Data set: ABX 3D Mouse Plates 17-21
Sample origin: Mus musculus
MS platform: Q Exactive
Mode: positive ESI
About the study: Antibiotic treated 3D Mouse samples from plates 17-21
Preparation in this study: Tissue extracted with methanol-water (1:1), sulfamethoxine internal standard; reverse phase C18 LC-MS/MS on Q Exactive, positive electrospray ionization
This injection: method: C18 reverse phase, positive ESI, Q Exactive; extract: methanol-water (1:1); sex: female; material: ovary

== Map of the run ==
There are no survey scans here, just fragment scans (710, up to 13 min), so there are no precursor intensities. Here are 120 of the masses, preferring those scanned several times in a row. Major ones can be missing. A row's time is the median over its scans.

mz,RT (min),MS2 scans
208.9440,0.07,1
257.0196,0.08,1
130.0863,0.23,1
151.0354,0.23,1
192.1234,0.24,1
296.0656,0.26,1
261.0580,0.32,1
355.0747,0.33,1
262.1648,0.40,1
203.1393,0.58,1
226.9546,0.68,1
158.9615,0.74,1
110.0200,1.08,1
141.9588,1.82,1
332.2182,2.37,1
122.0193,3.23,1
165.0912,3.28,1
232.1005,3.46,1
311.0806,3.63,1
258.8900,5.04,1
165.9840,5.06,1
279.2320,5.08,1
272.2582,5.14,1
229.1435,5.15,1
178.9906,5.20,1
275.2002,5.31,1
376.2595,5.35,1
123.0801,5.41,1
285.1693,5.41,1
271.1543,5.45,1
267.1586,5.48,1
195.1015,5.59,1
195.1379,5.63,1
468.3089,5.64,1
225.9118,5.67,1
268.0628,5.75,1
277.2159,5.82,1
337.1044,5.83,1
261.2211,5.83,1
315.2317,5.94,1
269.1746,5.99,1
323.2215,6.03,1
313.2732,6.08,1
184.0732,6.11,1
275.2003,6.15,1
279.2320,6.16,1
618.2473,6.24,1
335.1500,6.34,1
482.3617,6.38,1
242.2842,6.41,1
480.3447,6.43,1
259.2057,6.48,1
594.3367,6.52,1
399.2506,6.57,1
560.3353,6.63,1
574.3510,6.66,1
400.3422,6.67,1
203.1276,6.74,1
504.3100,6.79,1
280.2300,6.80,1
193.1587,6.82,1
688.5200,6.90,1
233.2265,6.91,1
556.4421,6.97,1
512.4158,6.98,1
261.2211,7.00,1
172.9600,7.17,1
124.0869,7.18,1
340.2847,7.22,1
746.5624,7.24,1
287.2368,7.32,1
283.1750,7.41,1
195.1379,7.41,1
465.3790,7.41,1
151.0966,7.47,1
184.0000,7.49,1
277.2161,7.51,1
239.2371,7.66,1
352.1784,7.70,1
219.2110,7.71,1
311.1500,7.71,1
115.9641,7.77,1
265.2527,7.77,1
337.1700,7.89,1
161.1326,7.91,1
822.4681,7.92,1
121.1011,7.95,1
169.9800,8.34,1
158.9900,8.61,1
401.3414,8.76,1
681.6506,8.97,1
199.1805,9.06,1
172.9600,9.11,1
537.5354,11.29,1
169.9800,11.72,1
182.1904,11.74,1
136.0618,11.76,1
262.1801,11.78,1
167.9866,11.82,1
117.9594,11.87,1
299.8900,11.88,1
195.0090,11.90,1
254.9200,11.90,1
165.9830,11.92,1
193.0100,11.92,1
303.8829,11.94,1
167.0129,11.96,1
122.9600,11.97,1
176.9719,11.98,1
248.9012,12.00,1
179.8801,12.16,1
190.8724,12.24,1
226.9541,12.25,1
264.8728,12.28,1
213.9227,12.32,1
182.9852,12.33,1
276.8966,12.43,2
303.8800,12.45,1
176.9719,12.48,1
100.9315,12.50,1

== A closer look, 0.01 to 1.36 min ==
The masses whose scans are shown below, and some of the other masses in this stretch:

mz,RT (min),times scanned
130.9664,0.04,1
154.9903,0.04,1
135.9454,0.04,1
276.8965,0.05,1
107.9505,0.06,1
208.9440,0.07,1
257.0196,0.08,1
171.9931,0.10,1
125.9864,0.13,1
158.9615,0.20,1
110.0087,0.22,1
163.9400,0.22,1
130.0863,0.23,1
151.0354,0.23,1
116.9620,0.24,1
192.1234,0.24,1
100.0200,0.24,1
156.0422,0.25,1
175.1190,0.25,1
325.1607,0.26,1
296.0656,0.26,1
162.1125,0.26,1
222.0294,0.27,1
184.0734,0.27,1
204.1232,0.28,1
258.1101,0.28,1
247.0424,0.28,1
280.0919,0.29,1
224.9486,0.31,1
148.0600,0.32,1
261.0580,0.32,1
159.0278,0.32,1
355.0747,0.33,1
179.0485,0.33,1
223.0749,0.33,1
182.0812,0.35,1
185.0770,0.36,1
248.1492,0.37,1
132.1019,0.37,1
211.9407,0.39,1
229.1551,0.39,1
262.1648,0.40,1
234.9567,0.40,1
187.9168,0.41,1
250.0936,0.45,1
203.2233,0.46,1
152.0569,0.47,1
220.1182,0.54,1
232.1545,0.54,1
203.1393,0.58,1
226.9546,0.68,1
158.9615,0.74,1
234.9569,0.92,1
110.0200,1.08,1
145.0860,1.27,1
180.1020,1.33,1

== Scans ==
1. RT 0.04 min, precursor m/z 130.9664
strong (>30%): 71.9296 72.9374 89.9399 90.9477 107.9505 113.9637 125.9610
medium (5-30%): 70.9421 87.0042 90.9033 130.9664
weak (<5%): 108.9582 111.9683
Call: Likely inorganic or metal-containing ion. (p = 0.80)

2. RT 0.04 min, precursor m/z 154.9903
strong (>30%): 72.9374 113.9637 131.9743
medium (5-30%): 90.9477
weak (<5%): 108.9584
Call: Likely inorganic or metal-containing ion. (p = 0.80)

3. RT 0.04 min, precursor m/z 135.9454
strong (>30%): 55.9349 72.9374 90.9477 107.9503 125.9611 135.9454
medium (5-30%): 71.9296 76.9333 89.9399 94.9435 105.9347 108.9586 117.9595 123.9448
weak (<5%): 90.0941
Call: Likely inorganic or metal-containing ion. (p = 0.80)

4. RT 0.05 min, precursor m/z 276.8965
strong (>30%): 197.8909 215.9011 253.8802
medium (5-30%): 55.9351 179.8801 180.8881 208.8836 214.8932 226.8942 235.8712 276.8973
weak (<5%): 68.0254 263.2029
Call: Likely inorganic or metal-containing ion. (p = 0.80)

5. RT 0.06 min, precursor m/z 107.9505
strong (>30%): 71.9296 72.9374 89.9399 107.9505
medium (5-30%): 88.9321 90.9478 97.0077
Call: Likely inorganic or metal-containing ion. (p = 0.80)

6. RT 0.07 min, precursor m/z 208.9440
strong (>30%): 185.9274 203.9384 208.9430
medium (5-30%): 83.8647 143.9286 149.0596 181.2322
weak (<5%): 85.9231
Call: Likely inorganic or metal-containing ion. (p = 0.80)

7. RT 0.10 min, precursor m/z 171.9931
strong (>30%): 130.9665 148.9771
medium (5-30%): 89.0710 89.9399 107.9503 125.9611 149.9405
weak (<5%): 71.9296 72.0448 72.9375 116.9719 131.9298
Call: Likely inorganic or metal-containing ion. (p = 0.80)

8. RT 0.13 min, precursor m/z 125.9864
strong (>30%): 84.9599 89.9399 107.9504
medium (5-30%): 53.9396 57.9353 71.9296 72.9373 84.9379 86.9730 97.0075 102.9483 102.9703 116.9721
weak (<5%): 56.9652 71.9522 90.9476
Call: Likely inorganic or metal-containing ion. (p = 0.80)

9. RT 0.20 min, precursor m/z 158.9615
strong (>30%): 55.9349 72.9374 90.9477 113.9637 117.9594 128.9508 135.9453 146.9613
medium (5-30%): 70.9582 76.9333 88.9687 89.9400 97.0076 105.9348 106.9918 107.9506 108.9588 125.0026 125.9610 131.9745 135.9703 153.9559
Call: Likely salt cluster ion. (p = 0.80)

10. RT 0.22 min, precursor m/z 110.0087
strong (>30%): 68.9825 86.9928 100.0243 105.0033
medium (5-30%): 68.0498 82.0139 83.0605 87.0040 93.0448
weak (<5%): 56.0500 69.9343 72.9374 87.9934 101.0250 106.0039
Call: Likely magnesium adduct ion: MgC3H4NO2+. (p = 0.96)

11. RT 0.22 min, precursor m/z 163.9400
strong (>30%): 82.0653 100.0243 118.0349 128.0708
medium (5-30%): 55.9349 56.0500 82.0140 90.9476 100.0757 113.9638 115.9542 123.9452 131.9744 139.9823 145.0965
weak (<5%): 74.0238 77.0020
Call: No confident formula. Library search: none.

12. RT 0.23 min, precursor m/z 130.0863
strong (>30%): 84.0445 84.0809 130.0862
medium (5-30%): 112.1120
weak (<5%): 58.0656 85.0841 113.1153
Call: [M+H]+ of C6H11NO2; best candidate, uncertain: Pipecolic acid, O=C(O)C1CCCCN1. (p = 0.68).
Peak assignments: m/z 130.0862 C6H12NO2+ precursor; m/z 84.0809 C5H10N+ loss of CH2O2; m/z 84.0445 C4H6NO+ loss of C2H6O
Structure candidates for C6H11NO2 [M+H]+, most likely first: Pipecolic acid, O=C(O)C1CCCCN1: 0.68; other: 0.32

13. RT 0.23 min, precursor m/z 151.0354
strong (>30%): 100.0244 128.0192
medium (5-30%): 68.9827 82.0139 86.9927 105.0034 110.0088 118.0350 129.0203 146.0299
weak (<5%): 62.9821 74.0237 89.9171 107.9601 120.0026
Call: Likely magnesium adduct ion: MgC5H7N2O2+. This scan alone may not settle the call. (p = 0.77)

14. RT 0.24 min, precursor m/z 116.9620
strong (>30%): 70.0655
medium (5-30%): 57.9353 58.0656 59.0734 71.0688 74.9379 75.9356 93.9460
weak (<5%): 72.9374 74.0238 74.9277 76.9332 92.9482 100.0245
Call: Likely inorganic or metal-containing ion. This scan alone may not settle the call. (p = 0.78)

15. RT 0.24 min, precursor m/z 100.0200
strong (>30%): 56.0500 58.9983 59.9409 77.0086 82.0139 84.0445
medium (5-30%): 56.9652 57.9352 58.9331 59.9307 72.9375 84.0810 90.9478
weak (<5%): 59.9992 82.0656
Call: No confident formula. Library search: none.

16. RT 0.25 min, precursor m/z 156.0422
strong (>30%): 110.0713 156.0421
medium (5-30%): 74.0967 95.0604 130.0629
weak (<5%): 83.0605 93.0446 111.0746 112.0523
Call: Likely inorganic or metal-containing ion. This scan alone may not settle the call. (p = 0.78)

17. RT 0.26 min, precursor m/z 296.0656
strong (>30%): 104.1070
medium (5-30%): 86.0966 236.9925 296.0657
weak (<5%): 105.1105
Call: Likely Glycero-3-phosphocholine, C[N+](C)(C)CCOP(=O)([O-])OCC(O)CO (C8H20NO6P, [M+K]+). (p = 0.87).
Peak assignments: m/z 296.0657 C8H20KNO6P+ precursor; m/z 236.9925 C5H11KO6P+ from *CCOP(=O)([O-])OCC(O)CO; m/z 104.1070 C5H14NO+ choline; m/z 86.0966 C5H12N+
Structure candidates for C8H20NO6P [M+K]+, most likely first: Glycero-3-phosphocholine, C[N+](C)(C)CCOP(=O)([O-])OCC(O)CO: 0.87; other: 0.13

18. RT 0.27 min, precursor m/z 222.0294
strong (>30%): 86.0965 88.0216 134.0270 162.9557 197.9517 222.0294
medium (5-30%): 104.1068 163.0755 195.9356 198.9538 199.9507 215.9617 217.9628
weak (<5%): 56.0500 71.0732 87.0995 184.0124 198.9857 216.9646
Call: [M+K]+ of C5H14NO4P; best candidate, uncertain: Phosphocholine, C[N+](C)(C)CCOP(=O)([O-])O. (p = 0.62).
Peak assignments: m/z 222.0294 C5H14KNO4P+ precursor; m/z 162.9557 C2H5KO4P+ loss of C3H9N; m/z 104.1068 C5H14NO+; m/z 86.0965 C5H12N+
Structure candidates for C5H14NO4P [M+K]+, most likely first: Phosphocholine, C[N+](C)(C)CCOP(=O)([O-])O: 0.62; other: 0.38

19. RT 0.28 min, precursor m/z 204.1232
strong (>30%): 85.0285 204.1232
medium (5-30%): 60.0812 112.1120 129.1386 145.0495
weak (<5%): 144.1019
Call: [M]+ of C9H18NO4; a weak lead is Acetylcarnitine, CC(=O)OC(CC(=O)O)C[N+](C)(C)C or something close to it. (p = 0.70).
Peak assignments: m/z 204.1232 C9H18NO4+ precursor; m/z 145.0495 C6H9O4+ loss of C3H9N; m/z 112.1120 C7H14N+ loss of C2H4O4; m/z 85.0285 C4H5O2+; m/z 60.0812 C3H10N+

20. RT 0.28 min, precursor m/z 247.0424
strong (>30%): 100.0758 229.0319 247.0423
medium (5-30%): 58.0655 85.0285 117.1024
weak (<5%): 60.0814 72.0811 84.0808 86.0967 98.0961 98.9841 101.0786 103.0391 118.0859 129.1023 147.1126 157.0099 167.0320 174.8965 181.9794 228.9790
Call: Mass differences fit H2O to 229.0319. Fragments with one fitting formula: 85.0285 C4H5O2+. Commonly read as 85.0285 (the acylcarnitine marker), though other structures fit. Candidate ion formulas, none certain: C5H15N2O5S2+ 0.21. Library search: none.

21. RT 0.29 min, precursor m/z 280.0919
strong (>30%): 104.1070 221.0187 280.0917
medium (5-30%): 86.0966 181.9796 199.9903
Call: Comes out with scan 17, and the two masses fit one molecule, C8H20NO6P, as [M+K]+ there and [M+Na]+ here. Best structure, with high confidence: Glycero-3-phosphocholine, C[N+](C)(C)CCOP(=O)([O-])OCC(O)CO (C8H20NO6P, [M+Na]+). (p = 0.97).
Peak assignments: m/z 280.0917 C8H20NNaO6P+ precursor; m/z 221.0187 C5H11NaO6P+ from *CCOP(=O)([O-])OCC(O)CO; m/z 104.1070 C5H14NO+ choline; m/z 86.0966 C5H12N+
Structure candidates for C8H20NO6P [M+Na]+, most likely first: Glycero-3-phosphocholine, C[N+](C)(C)CCOP(=O)([O-])OCC(O)CO: 0.97; other: 0.03

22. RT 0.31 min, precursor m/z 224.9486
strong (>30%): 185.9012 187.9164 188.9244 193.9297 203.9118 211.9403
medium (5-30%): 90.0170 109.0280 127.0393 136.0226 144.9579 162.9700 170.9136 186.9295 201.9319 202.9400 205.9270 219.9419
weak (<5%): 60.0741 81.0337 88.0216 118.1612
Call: Likely inorganic or metal-containing ion. (p = 0.80)

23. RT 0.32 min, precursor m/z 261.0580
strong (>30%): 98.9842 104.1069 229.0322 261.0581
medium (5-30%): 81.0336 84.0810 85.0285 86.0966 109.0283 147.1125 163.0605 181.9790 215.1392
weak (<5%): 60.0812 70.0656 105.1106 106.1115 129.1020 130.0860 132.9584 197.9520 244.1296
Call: Mass differences fit CH4O to 229.0322. Fragments with one fitting formula: 109.0283 C6H5O2+, 85.0285 C4H5O2+, 81.0336 C5H5O+, 70.0656 C4H8N+, 60.0812 C3H10N+. Commonly read as 85.0285 (the acylcarnitine marker), though other structures fit. No confident formula. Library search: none.

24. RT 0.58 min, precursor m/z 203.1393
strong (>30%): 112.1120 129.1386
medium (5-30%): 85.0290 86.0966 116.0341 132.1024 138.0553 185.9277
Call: Composition C9H19N2O3+; not identified further. (p = 1.00). Class: Carboxylic acids and derivatives.
Peak assignments: m/z 132.1024 C6H14NO2+ loss of C3H5NO; m/z 129.1386 C7H17N2+ loss of C2H2O3; m/z 116.0341 C4H6NO3+ loss of C5H13N; m/z 112.1120 C7H14N+ loss of C2H5NO3; m/z 86.0966 C5H12N+; m/z 85.0290 C4H5O2+
Structure candidates for C9H18N2O3 [M+H]+, most likely first: Ala-Leu, CC(C)CC(NC(=O)C(C)N)C(=O)O: 0.21; Ala-Ile, CCC(C)C(NC(=O)C(C)N)C(=O)O: 0.04; other: 0.75

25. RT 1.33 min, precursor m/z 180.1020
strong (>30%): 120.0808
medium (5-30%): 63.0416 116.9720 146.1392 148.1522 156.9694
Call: C10H14NO2+; most likely C10H13NO2 as [M+H]+. No structure assigned. (p = 0.99).
Peak assignments: m/z 120.0808 C8H10N+ loss of C2H4O2
Structure candidates for C10H13NO2 [M+H]+, most likely first: Methyl l-phenylalaninate, COC(=O)C(N)Cc1ccccc1: 0.15; other: 0.85

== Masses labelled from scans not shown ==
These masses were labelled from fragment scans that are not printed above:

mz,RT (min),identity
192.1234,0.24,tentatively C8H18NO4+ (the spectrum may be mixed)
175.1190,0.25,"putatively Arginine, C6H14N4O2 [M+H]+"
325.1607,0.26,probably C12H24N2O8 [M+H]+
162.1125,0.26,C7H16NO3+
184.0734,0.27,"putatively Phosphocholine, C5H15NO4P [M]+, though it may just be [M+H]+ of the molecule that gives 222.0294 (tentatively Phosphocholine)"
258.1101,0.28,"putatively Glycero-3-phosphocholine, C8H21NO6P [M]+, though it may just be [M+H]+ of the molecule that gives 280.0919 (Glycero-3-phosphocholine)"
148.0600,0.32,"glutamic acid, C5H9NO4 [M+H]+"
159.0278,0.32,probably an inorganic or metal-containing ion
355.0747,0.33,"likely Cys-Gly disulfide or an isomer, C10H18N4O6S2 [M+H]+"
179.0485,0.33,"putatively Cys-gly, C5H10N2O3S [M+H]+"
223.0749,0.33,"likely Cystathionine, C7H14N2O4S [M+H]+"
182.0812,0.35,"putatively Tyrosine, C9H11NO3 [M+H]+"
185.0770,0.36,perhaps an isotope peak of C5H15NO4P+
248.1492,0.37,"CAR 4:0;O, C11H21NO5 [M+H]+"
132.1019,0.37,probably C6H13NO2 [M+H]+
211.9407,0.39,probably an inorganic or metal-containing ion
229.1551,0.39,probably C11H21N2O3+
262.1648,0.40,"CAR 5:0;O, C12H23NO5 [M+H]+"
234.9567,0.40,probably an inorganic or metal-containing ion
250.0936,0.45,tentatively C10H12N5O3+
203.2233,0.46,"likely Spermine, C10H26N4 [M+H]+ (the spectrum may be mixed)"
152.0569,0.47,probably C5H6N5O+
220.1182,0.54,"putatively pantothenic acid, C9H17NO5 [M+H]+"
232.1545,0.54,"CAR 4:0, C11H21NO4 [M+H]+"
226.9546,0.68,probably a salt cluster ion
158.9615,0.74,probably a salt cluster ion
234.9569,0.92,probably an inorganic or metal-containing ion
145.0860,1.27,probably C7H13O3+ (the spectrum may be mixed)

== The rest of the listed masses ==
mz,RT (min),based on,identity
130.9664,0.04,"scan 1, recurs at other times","probably an inorganic or metal-containing ion (perhaps background, or a peak's tail)"
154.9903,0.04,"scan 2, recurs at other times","probably an inorganic or metal-containing ion (perhaps background, or a peak's tail)"
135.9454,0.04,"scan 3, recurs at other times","probably an inorganic or metal-containing ion (perhaps background, or a peak's tail)"
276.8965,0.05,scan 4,probably an inorganic or metal-containing ion
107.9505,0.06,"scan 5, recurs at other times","probably an inorganic or metal-containing ion (perhaps background, or a peak's tail)"
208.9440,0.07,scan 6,probably an inorganic or metal-containing ion
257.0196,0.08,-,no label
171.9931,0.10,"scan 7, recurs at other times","probably an inorganic or metal-containing ion (perhaps background, or a peak's tail)"
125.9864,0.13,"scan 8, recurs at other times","probably an inorganic or metal-containing ion (perhaps background, or a peak's tail)"
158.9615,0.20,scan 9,probably a salt cluster ion
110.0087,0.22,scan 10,probably a magnesium adduct ion
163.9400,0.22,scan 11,no label
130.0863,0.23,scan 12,"tentatively Pipecolic acid, C6H11NO2 [M+H]+"
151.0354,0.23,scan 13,probably a magnesium adduct ion
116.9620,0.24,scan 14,probably an inorganic or metal-containing ion
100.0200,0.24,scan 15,no label
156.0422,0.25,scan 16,probably an inorganic or metal-containing ion
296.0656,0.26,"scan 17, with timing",probably [M+K]+ of the molecule that gives 280.0919 (Glycero-3-phosphocholine)
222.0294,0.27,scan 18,"tentatively Phosphocholine, C5H14NO4P [M+K]+"
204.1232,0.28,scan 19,"tentatively Acetylcarnitine or an isomer, C9H18NO4 [M]+"
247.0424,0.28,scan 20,no label
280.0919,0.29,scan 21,"Glycero-3-phosphocholine, C8H20NO6P [M+Na]+"
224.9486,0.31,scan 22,probably an inorganic or metal-containing ion
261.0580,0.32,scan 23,no label
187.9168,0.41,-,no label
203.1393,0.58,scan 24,C9H19N2O3+
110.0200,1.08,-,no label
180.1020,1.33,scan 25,probably C10H13NO2 [M+H]+

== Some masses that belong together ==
- At 0.29 min, 2 masses probably come from one molecule, Glycero-3-phosphocholine (C8H20NO6P): 280.0919 [M+Na]+ and 296.0656 [M+K]+.